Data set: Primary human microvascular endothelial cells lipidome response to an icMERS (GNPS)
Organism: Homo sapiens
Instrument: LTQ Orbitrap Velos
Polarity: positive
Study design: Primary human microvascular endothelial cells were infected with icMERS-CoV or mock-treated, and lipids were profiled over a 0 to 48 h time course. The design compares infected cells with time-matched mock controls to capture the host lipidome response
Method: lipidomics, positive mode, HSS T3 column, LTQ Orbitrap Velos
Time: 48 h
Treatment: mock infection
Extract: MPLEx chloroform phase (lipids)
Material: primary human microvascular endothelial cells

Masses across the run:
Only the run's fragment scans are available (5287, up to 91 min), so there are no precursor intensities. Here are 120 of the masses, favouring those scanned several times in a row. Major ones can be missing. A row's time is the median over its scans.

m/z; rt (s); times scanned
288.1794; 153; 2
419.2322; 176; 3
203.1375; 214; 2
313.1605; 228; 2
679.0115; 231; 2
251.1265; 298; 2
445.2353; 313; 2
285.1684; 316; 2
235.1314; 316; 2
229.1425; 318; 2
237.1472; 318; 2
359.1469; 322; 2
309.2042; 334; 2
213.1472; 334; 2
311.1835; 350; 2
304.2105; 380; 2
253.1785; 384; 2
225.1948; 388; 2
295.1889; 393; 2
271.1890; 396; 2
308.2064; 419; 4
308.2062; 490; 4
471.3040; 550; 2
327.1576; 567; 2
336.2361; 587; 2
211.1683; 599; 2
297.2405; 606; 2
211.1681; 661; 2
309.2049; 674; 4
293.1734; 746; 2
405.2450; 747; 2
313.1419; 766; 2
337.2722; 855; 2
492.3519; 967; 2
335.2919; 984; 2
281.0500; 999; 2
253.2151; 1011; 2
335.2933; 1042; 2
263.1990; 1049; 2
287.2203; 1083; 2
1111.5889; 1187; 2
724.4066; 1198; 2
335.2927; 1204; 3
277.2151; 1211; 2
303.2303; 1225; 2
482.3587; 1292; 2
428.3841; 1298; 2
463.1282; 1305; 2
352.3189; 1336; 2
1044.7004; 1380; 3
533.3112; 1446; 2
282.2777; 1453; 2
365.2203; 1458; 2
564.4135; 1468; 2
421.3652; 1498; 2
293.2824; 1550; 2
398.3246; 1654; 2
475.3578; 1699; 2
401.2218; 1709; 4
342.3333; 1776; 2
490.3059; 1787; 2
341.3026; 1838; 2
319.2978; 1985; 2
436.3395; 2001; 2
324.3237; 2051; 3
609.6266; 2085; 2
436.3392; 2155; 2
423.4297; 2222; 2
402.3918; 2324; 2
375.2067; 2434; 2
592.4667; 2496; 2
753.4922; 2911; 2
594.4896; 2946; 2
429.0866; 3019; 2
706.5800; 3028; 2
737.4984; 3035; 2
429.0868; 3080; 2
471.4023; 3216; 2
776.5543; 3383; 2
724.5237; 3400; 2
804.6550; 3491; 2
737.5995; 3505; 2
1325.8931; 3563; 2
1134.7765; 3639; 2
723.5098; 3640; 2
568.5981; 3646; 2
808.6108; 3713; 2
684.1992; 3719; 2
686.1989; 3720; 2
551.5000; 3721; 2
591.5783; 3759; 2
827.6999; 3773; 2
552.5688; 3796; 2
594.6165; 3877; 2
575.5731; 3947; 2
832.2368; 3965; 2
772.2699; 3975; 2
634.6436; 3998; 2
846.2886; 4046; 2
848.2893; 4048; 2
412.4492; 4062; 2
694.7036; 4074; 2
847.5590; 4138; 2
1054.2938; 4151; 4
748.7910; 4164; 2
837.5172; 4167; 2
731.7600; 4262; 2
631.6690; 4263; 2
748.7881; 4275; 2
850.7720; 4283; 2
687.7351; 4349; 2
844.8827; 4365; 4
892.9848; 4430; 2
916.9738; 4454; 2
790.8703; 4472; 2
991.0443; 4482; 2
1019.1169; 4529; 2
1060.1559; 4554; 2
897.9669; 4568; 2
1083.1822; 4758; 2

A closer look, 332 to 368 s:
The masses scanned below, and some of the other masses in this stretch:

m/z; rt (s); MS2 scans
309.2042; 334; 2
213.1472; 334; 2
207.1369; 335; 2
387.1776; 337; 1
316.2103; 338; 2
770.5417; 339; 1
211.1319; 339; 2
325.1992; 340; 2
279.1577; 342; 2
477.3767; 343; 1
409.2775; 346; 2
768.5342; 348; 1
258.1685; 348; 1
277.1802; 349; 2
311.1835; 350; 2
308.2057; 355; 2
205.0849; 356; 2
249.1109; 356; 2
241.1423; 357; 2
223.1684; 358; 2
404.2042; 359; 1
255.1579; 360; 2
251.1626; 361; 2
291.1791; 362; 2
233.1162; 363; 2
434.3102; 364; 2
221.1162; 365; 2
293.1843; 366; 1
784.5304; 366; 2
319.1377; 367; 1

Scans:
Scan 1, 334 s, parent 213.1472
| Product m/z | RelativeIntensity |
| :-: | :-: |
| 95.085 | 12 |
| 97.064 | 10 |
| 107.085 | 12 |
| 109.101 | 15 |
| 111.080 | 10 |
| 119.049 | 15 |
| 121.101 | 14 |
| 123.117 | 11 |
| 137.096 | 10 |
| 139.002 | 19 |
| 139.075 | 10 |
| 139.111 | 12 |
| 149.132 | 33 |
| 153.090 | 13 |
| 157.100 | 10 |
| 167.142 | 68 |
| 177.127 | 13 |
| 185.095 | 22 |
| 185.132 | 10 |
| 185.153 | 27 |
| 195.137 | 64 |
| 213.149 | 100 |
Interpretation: The ion is C12H21O3+. Confidence 1.00.
Peaks:
  m/z 95.085 C7H11+
  m/z 97.064 C6H9O+
  m/z 107.085 C8H11+
  m/z 109.101 C8H13+
  m/z 111.080 C7H11O+
  m/z 121.101 C9H13+ loss of C3H8O3
  m/z 123.117 C9H15+ loss of C3H6O3
  m/z 137.096 C9H13O+ loss of C3H8O2
  m/z 139.075 C8H11O2+ loss of C4H10O
  m/z 139.111 C9H15O+ loss of C3H6O2
  m/z 149.132 C11H17+ loss of CH2O2 + H2O
  m/z 153.090 C9H13O2+ loss of C3H8O
  m/z 167.142 C11H19O+ loss of CH2O2
  m/z 177.127 C12H17O+ loss of 2 H2O
  m/z 185.153 C11H21O2+ loss of CO
  m/z 195.137 C12H19O2+ loss of H2O
  m/z 213.149 C12H21O3+ (precursor)

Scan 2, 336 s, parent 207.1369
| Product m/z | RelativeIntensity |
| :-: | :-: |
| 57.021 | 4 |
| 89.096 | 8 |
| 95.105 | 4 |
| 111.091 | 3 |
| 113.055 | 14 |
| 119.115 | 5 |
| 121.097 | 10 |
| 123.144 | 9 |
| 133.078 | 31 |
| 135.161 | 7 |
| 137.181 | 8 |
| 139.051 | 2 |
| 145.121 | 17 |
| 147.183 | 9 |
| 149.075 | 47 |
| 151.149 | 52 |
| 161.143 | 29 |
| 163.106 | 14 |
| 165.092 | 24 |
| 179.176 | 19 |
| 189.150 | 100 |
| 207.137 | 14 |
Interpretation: The ion is C13H19O2+. This scan alone may not settle the call. Much of the strong signal is not assigned to this ion.

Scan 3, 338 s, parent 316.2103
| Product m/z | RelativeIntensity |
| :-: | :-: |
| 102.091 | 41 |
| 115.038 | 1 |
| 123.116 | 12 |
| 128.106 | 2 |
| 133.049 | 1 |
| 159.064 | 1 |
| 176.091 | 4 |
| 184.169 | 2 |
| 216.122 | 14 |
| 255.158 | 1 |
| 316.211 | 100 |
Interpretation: [M+H]+ of C16H29NO5; a weak lead is COC(=O)CCC(=O)OCCN1C(C)(C)CC(O)CC1(C)C or something close to it. Confidence 0.52. Class: Fatty Acyls.
Candidates for C16H29NO5 [M+H]+, with the chance of each:
  COC(=O)CCC(=O)OCCN1C(C)(C)CC(O)CC1(C)C (0.44)
  C=C(CC(=O)OC)OOCCN1C(C)(C)CC(O)CC1(C)C (0.07)
  COC(=O)CCC(=O)OCCN1C(C)(C)CCC(O)C1(C)C (0.05)
  other (0.44)
Peaks:
  m/z 102.091 C5H12NO+
  m/z 123.116 C9H15+
  m/z 128.106 C7H14NO+
  m/z 176.091 C7H14NO4+
  m/z 184.169 C11H22NO+
  m/z 216.122 C10H18NO4+
  m/z 316.211 C16H30NO5+ (precursor)

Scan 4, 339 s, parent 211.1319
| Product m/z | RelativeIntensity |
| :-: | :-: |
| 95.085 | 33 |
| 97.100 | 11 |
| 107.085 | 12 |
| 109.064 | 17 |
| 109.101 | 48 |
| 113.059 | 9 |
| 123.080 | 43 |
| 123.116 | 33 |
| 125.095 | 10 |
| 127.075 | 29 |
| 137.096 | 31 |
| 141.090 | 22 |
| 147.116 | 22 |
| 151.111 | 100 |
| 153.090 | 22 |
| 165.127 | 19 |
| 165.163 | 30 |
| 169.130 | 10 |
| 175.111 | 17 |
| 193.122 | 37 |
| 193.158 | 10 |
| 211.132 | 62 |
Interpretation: The ion is C12H19O3+. Confidence 1.00.
Peaks:
  m/z 95.085 C7H11+
  m/z 97.100 C7H13+
  m/z 107.085 C8H11+
  m/z 109.064 C7H9O+
  m/z 109.101 C8H13+
  m/z 113.059 C6H9O2+ loss of C6H10O
  m/z 123.080 C8H11O+ loss of C4H8O2
  m/z 123.116 C9H15+ loss of C3H4O3
  m/z 125.095 C8H13O+ loss of C4H6O2
  m/z 127.075 C7H11O2+ loss of C5H8O
  m/z 137.096 C9H13O+ loss of C3H6O2
  m/z 141.090 C8H13O2+ loss of C4H6O
  m/z 147.116 C11H15+ loss of CH2O2 + H2O
  m/z 151.111 C10H15O+ loss of C2H4O2
  m/z 153.090 C9H13O2+ loss of C3H6O
  m/z 165.127 C11H17O+ loss of CH2O2
  m/z 175.111 C12H15O+ loss of 2 H2O
  m/z 193.122 C12H17O2+ loss of H2O
  m/z 211.132 C12H19O3+ (precursor)

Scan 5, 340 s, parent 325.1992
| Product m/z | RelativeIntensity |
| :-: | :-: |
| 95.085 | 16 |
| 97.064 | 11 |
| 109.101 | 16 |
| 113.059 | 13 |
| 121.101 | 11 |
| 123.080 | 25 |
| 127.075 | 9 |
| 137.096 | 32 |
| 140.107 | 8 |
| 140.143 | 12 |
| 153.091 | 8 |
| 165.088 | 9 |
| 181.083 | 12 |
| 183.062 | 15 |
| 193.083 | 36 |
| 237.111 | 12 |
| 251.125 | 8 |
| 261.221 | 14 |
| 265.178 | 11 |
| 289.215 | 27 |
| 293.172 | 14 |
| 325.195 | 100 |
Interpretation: Neutral losses: C2H4O2 to 265.178. Fragments with one fitting formula: 140.143 C9H18N+, 140.107 C8H14NO+, 137.096 C9H13O+, 127.075 C7H11O2+, 123.080 C8H11O+, 121.101 C9H13+, 113.059 C6H9O2+, 109.101 C8H13+, 97.064 C6H9O+, 95.085 C7H11+.

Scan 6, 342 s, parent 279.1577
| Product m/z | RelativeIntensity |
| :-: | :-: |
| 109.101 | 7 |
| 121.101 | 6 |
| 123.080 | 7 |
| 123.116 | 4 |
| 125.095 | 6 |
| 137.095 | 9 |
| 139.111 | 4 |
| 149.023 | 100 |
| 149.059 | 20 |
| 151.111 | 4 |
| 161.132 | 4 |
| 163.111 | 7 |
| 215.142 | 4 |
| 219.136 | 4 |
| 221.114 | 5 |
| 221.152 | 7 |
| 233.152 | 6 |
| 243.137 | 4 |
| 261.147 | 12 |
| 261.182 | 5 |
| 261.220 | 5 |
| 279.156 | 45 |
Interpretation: The ion is C16H23O4+. Confidence 1.00. Class: Benzene and substituted derivatives.
Peaks:
  m/z 109.101 C8H13+
  m/z 121.101 C9H13+
  m/z 123.080 C8H11O+
  m/z 125.095 C8H13O+
  m/z 137.095 C9H13O+
  m/z 139.111 C9H15O+
  m/z 149.023 C8H5O3+
  m/z 149.059 C9H9O2+
  m/z 151.111 C10H15O+
  m/z 163.111 C11H15O+
  m/z 219.136 C14H19O2+ loss of C2H4O2
  m/z 221.152 C14H21O2+ loss of C2H2O2
  m/z 243.137 C16H19O2+ loss of 2 H2O
  m/z 261.147 C16H21O3+ loss of H2O
  m/z 279.156 C16H23O4+ (precursor)

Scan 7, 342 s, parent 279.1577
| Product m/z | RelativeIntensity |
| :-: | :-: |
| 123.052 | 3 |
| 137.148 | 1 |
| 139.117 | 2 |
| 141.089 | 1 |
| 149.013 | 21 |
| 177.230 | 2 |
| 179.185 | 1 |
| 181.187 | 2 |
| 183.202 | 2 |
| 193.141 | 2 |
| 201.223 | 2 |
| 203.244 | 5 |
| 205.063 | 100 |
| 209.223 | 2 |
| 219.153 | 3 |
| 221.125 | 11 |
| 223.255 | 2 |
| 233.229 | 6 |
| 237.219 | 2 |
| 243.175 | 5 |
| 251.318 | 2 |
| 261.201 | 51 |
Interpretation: Best ion formula, uncertain: C16H23O4+. This scan alone may not settle the call. Much of the strong signal is not assigned to this ion.

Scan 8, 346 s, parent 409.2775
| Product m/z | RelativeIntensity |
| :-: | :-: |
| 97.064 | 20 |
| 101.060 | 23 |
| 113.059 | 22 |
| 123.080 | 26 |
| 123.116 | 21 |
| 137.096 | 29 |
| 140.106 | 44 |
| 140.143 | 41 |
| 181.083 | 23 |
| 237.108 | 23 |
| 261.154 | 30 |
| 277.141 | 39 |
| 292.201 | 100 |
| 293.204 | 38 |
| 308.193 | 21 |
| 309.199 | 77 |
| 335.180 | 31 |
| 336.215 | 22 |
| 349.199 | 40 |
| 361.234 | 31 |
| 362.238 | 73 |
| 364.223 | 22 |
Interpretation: Fragments with one fitting formula: 140.143 C9H18N+, 137.096 C9H13O+, 123.116 C9H15+, 123.080 C8H11O+, 113.059 C6H9O2+, 101.060 C5H9O2+.

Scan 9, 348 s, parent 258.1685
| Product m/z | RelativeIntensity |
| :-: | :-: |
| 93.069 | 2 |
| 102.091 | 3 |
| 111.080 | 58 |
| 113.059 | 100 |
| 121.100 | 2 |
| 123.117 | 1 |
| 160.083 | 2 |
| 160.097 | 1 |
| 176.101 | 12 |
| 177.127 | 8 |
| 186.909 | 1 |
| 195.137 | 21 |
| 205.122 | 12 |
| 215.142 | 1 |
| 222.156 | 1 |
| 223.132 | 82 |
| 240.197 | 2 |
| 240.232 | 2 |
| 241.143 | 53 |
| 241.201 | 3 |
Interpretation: The ion is C13H24NO4+. Confidence 1.00. Class: Lactones.
Peaks:
  m/z 111.080 C7H11O+
  m/z 113.059 C6H9O2+
  m/z 177.127 C12H17O+
  m/z 195.137 C12H19O2+ loss of CH5NO2
  m/z 205.122 C13H17O2+ loss of 2 H2O + NH3
  m/z 223.132 C13H19O3+ loss of H2O + NH3
  m/z 241.143 C13H21O4+ loss of NH3

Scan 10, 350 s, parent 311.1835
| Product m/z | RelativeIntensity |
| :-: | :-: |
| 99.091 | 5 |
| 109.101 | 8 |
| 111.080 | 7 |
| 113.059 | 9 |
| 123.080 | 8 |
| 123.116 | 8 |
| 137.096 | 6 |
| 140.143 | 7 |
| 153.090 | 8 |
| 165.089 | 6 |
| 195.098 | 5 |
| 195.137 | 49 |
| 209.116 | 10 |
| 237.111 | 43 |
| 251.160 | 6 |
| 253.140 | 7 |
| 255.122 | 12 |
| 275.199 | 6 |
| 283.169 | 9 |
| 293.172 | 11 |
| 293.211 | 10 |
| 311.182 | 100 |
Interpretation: Neutral losses: C4H8 to 255.122. Fragments with one fitting formula: 140.143 C9H18N+, 137.096 C9H13O+, 123.116 C9H15+, 123.080 C8H11O+, 109.101 C8H13+, 99.091 C5H11N2+.

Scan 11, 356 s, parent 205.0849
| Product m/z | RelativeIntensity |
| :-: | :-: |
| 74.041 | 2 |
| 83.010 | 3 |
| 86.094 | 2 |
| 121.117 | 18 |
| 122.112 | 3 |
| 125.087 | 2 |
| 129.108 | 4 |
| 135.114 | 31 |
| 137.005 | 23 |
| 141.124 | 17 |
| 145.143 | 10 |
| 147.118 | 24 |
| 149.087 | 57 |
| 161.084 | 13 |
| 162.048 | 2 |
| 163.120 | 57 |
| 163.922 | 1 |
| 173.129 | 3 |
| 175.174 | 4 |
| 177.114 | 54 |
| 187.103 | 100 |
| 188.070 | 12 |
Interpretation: Best ion formula, uncertain: C12H13O3+. This scan alone may not settle the call. Much of the strong signal is not assigned to this ion.

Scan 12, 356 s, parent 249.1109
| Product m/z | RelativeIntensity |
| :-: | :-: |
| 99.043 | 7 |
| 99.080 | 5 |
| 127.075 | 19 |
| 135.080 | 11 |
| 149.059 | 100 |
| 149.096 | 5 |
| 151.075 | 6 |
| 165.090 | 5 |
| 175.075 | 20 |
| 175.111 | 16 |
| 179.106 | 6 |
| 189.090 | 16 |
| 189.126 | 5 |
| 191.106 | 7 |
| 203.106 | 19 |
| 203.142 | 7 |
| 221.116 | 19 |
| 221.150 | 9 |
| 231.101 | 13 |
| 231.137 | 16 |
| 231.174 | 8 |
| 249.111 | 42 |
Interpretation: The ion is C14H17O4+. Confidence 1.00.
Peaks:
  m/z 99.043 C5H7O2+
  m/z 99.080 C6H11O+
  m/z 127.075 C7H11O2+
  m/z 135.080 C9H11O+
  m/z 149.059 C9H9O2+
  m/z 149.096 C10H13O+
  m/z 151.075 C9H11O2+ loss of C5H6O2
  m/z 165.090 C10H13O2+ loss of C4H4O2
  m/z 175.075 C11H11O2+ loss of C3H6O2
  m/z 175.111 C12H15O+ loss of C2H2O3
  m/z 179.106 C11H15O2+ loss of C3H2O2
  m/z 189.090 C12H13O2+ loss of C2H4O2
  m/z 191.106 C12H15O2+ loss of C2H2O2
  m/z 203.106 C13H15O2+ loss of CH2O2
  m/z 221.116 C13H17O3+ loss of CO
  m/z 231.101 C14H15O3+ loss of H2O
  m/z 249.111 C14H17O4+ (precursor)

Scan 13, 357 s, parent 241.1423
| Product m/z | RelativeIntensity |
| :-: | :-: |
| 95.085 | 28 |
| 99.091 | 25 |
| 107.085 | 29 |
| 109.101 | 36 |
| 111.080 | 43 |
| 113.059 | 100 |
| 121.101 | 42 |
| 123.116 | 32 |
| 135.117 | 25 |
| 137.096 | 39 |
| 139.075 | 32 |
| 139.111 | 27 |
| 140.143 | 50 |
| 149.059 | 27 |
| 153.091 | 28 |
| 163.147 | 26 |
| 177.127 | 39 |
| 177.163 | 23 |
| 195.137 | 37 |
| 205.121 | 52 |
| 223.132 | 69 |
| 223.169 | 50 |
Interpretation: Ion C13H21O4+, likely [M+H]+ of C13H20O4; structure open. Confidence 0.94.
Peaks:
  m/z 95.085 C7H11+
  m/z 107.085 C8H11+
  m/z 109.101 C8H13+
  m/z 111.080 C7H11O+
  m/z 113.059 C6H9O2+
  m/z 121.101 C9H13+
  m/z 123.116 C9H15+
  m/z 135.117 C10H15+
  m/z 137.096 C9H13O+
  m/z 139.075 C8H11O2+
  m/z 139.111 C9H15O+
  m/z 153.091 C9H13O2+ loss of C4H8O2
  m/z 163.147 C12H19+ loss of CH2O4
  m/z 177.127 C12H17O+ loss of CH2O2 + H2O
  m/z 195.137 C12H19O2+ loss of CH2O2
  m/z 205.121 C13H17O2+ loss of 2 H2O
  m/z 223.132 C13H19O3+ loss of H2O

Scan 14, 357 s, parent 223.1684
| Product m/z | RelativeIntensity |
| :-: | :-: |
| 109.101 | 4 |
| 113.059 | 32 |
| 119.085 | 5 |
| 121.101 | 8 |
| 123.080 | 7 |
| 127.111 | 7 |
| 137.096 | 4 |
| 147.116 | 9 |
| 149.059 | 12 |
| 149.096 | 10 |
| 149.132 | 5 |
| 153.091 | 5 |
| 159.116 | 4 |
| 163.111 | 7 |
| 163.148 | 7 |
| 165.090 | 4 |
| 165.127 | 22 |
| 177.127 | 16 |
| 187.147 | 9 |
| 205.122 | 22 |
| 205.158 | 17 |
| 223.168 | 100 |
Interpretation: Ion C14H23O2+, likely [M+H]+ of C14H22O2; structure open. Confidence 0.96.
Peaks:
  m/z 109.101 C8H13+
  m/z 113.059 C6H9O2+
  m/z 119.085 C9H11+
  m/z 121.101 C9H13+
  m/z 123.080 C8H11O+
  m/z 127.111 C8H15O+ loss of C6H8O
  m/z 137.096 C9H13O+ loss of C5H10O
  m/z 147.116 C11H15+ loss of C3H8O2
  m/z 149.096 C10H13O+ loss of C4H10O
  m/z 149.132 C11H17+ loss of C3H6O2
  m/z 153.091 C9H13O2+ loss of C5H10
  m/z 159.116 C12H15+
  m/z 163.111 C11H15O+ loss of C3H8O
  m/z 163.148 C12H19+ loss of C2H4O2
  m/z 165.090 C10H13O2+ loss of C4H10
  m/z 165.127 C11H17O+ loss of C3H6O
  m/z 177.127 C12H17O+ loss of C2H6O
  m/z 187.147 C14H19+ loss of 2 H2O
  m/z 205.158 C14H21O+ loss of H2O
  m/z 223.168 C14H23O2+ (precursor)

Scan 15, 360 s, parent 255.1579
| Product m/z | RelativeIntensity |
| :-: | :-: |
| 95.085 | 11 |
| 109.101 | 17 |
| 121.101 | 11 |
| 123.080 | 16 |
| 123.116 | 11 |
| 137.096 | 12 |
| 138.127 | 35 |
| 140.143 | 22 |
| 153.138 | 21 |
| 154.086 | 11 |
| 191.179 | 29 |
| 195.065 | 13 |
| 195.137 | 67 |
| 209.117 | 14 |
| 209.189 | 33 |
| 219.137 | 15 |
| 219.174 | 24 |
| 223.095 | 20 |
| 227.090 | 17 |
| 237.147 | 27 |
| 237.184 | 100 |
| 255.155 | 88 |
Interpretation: Neutral losses: H2O to 237.147, 2 H2O to 219.137, C2H4O2 to 195.137, C6H10O4 to 109.101. Fragments with one fitting formula: 153.138 C9H17N2+, 138.127 C9H16N+, 137.096 C9H13O+, 123.116 C9H15+, 123.080 C8H11O+, 121.101 C9H13+, 109.101 C8H13+, 95.085 C7H11+.

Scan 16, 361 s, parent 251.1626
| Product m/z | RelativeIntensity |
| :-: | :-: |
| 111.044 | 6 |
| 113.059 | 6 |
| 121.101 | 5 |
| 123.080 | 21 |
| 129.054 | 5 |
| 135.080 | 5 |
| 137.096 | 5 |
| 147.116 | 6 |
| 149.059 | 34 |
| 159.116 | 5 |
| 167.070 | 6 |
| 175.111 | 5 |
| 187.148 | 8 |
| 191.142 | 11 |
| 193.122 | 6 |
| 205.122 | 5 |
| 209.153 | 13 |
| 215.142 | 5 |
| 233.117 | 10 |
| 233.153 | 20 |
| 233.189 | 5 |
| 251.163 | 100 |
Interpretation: The ion is C15H23O3+. Confidence 1.00.
Peaks:
  m/z 111.044 C6H7O2+
  m/z 113.059 C6H9O2+
  m/z 121.101 C9H13+
  m/z 123.080 C8H11O+
  m/z 129.054 C6H9O3+
  m/z 135.080 C9H11O+
  m/z 137.096 C9H13O+
  m/z 147.116 C11H15+
  m/z 149.059 C9H9O2+
  m/z 159.116 C12H15+ loss of C3H8O3
  m/z 167.070 C9H11O3+ loss of C6H12
  m/z 175.111 C12H15O+ loss of C3H8O2
  m/z 187.148 C14H19+ loss of CH2O2 + H2O
  m/z 191.142 C13H19O+ loss of C2H4O2
  m/z 193.122 C12H17O2+ loss of C3H6O
  m/z 205.122 C13H17O2+ loss of C2H6O
  m/z 209.153 C13H21O2+ loss of C2H2O
  m/z 215.142 C15H19O+ loss of 2 H2O
  m/z 233.153 C15H21O2+ loss of H2O
  m/z 251.163 C15H23O3+ (precursor)

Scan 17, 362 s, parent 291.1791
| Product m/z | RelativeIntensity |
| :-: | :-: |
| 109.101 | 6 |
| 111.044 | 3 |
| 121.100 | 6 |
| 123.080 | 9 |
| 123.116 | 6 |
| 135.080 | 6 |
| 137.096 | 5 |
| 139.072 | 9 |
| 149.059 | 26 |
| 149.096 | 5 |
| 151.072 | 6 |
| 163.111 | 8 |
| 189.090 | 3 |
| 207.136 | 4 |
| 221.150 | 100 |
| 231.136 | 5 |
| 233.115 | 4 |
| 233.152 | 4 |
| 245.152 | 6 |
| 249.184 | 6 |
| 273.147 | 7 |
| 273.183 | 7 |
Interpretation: Fragments with one fitting formula: 149.096 C10H13O+, 123.116 C9H15+, 123.080 C8H11O+, 109.101 C8H13+.

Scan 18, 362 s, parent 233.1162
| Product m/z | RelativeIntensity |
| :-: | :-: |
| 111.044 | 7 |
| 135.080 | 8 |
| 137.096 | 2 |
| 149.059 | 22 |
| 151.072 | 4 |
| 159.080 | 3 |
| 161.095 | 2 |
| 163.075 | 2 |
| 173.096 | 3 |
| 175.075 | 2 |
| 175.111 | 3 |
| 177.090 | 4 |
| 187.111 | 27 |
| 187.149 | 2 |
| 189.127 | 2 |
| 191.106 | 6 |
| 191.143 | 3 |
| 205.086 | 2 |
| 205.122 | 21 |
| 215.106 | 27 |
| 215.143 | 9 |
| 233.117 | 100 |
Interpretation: The ion is C14H17O3+. Confidence 0.99.
Peaks:
  m/z 111.044 C6H7O2+
  m/z 135.080 C9H11O+ loss of C5H6O2
  m/z 137.096 C9H13O+ loss of C5H4O2
  m/z 149.059 C9H9O2+ loss of C5H8O
  m/z 159.080 C11H11O+ loss of C3H6O2
  m/z 161.095 C11H13O+ loss of C3H4O2
  m/z 163.075 C10H11O2+ loss of C4H6O
  m/z 173.096 C12H13O+ loss of C2H4O2
  m/z 175.075 C11H11O2+ loss of C3H6O
  m/z 175.111 C12H15O+ loss of C2H2O2
  m/z 177.090 C11H13O2+ loss of C3H4O
  m/z 187.111 C13H15O+ loss of CH2O2
  m/z 189.127 C13H17O+ loss of CO2
  m/z 191.106 C12H15O2+ loss of C2H2O
  m/z 205.086 C12H13O3+ loss of C2H4
  m/z 205.122 C13H17O2+ loss of CO
  m/z 215.106 C14H15O2+ loss of H2O
  m/z 233.117 C14H17O3+ (precursor)

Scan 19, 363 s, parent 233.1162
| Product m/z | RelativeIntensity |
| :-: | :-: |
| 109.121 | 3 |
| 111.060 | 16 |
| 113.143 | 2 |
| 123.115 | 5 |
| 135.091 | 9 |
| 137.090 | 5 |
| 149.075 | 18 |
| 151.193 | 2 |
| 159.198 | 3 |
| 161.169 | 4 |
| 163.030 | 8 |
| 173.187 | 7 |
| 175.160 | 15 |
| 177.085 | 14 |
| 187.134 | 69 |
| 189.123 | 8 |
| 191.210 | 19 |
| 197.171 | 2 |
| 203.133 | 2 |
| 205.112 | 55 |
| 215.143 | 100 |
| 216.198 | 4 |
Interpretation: The ion is C14H17O3+. This scan alone may not settle the call. Much of the strong signal is not assigned to this ion.

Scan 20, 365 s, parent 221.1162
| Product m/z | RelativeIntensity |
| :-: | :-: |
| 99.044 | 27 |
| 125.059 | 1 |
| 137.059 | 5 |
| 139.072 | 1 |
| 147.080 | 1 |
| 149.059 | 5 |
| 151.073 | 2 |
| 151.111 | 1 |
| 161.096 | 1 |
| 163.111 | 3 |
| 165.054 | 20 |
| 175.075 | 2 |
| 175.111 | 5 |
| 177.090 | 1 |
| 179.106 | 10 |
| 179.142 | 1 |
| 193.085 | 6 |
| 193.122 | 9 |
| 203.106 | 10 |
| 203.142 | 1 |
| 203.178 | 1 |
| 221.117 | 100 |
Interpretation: The ion is C13H17O3+. Confidence 1.00.
Peaks:
  m/z 99.044 C5H7O2+
  m/z 137.059 C8H9O2+ loss of C5H8O
  m/z 147.080 C10H11O+ loss of C3H6O2
  m/z 149.059 C9H9O2+ loss of C4H8O
  m/z 151.111 C10H15O+ loss of C3H2O2
  m/z 161.096 C11H13O+ loss of C2H4O2
  m/z 163.111 C11H15O+ loss of C2H2O2
  m/z 165.054 C9H9O3+ loss of C4H8
  m/z 175.075 C11H11O2+ loss of C2H6O
  m/z 175.111 C12H15O+ loss of CH2O2
  m/z 179.106 C11H15O2+ loss of C2H2O
  m/z 193.085 C11H13O3+ loss of C2H4
  m/z 193.122 C12H17O2+ loss of CO
  m/z 203.106 C13H15O2+ loss of H2O
  m/z 221.117 C13H17O3+ (precursor)

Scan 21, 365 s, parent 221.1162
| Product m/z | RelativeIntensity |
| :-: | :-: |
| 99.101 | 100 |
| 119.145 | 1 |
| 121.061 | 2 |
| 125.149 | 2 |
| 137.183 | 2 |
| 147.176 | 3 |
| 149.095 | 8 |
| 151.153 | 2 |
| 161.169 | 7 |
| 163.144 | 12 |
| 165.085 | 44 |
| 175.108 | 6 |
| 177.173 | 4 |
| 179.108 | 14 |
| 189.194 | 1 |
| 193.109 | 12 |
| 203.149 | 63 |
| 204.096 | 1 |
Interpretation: The ion is C13H17O3+. This scan alone may not settle the call. Much of the strong signal is not assigned to this ion.

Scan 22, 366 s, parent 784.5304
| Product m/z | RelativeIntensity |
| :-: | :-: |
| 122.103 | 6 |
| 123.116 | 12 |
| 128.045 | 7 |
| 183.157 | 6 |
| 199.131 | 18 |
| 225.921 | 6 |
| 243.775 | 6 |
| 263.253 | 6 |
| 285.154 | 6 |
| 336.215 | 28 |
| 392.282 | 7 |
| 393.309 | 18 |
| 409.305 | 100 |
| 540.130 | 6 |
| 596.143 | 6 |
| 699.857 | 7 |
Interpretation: Best ion formula, uncertain: C39H79NO12P+. Confidence 0.51.
Peaks:
  m/z 123.116 C9H15+
  m/z 285.154 C11H25O8+
  m/z 336.215 C19H30NO4+
  m/z 409.305 C21H46O5P+

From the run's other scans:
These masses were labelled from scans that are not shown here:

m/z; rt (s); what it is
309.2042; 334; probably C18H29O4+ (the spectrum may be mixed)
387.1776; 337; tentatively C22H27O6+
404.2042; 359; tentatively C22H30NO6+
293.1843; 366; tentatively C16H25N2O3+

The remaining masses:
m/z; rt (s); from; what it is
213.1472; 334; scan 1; C12H21O3+
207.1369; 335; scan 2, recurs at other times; probably C13H19O2+ (the spectrum may be mixed) (perhaps background, or a peak's tail)
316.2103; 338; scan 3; tentatively COC(=O)CCC(=O)OCCN1C(C)(C)CC(O)CC1(C)C or an isomer, C16H29NO5 [M+H]+, usually a lab contaminant
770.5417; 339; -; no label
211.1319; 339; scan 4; C12H19O3+
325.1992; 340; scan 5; no label
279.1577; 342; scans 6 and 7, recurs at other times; C16H23O4+ (perhaps background, or a peak's tail)
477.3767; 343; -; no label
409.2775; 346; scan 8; no label
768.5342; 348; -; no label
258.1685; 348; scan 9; C13H24NO4+
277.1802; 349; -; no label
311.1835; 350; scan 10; no label
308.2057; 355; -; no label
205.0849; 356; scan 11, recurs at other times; tentatively C12H13O3+ (the spectrum may be mixed) (perhaps background, or a peak's tail)
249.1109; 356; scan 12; C14H17O4+
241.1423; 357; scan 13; probably C13H20O4 [M+H]+
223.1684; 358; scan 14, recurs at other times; probably C14H22O2 [M+H]+ (perhaps background, or a peak's tail)
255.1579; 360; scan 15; no label
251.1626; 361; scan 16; C15H23O3+
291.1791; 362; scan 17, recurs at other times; no label (perhaps background, or a peak's tail)
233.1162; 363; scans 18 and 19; C14H17O3+
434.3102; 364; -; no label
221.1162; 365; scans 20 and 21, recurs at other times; C13H17O3+ (perhaps background, or a peak's tail)
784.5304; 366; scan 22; tentatively C39H79NO12P+
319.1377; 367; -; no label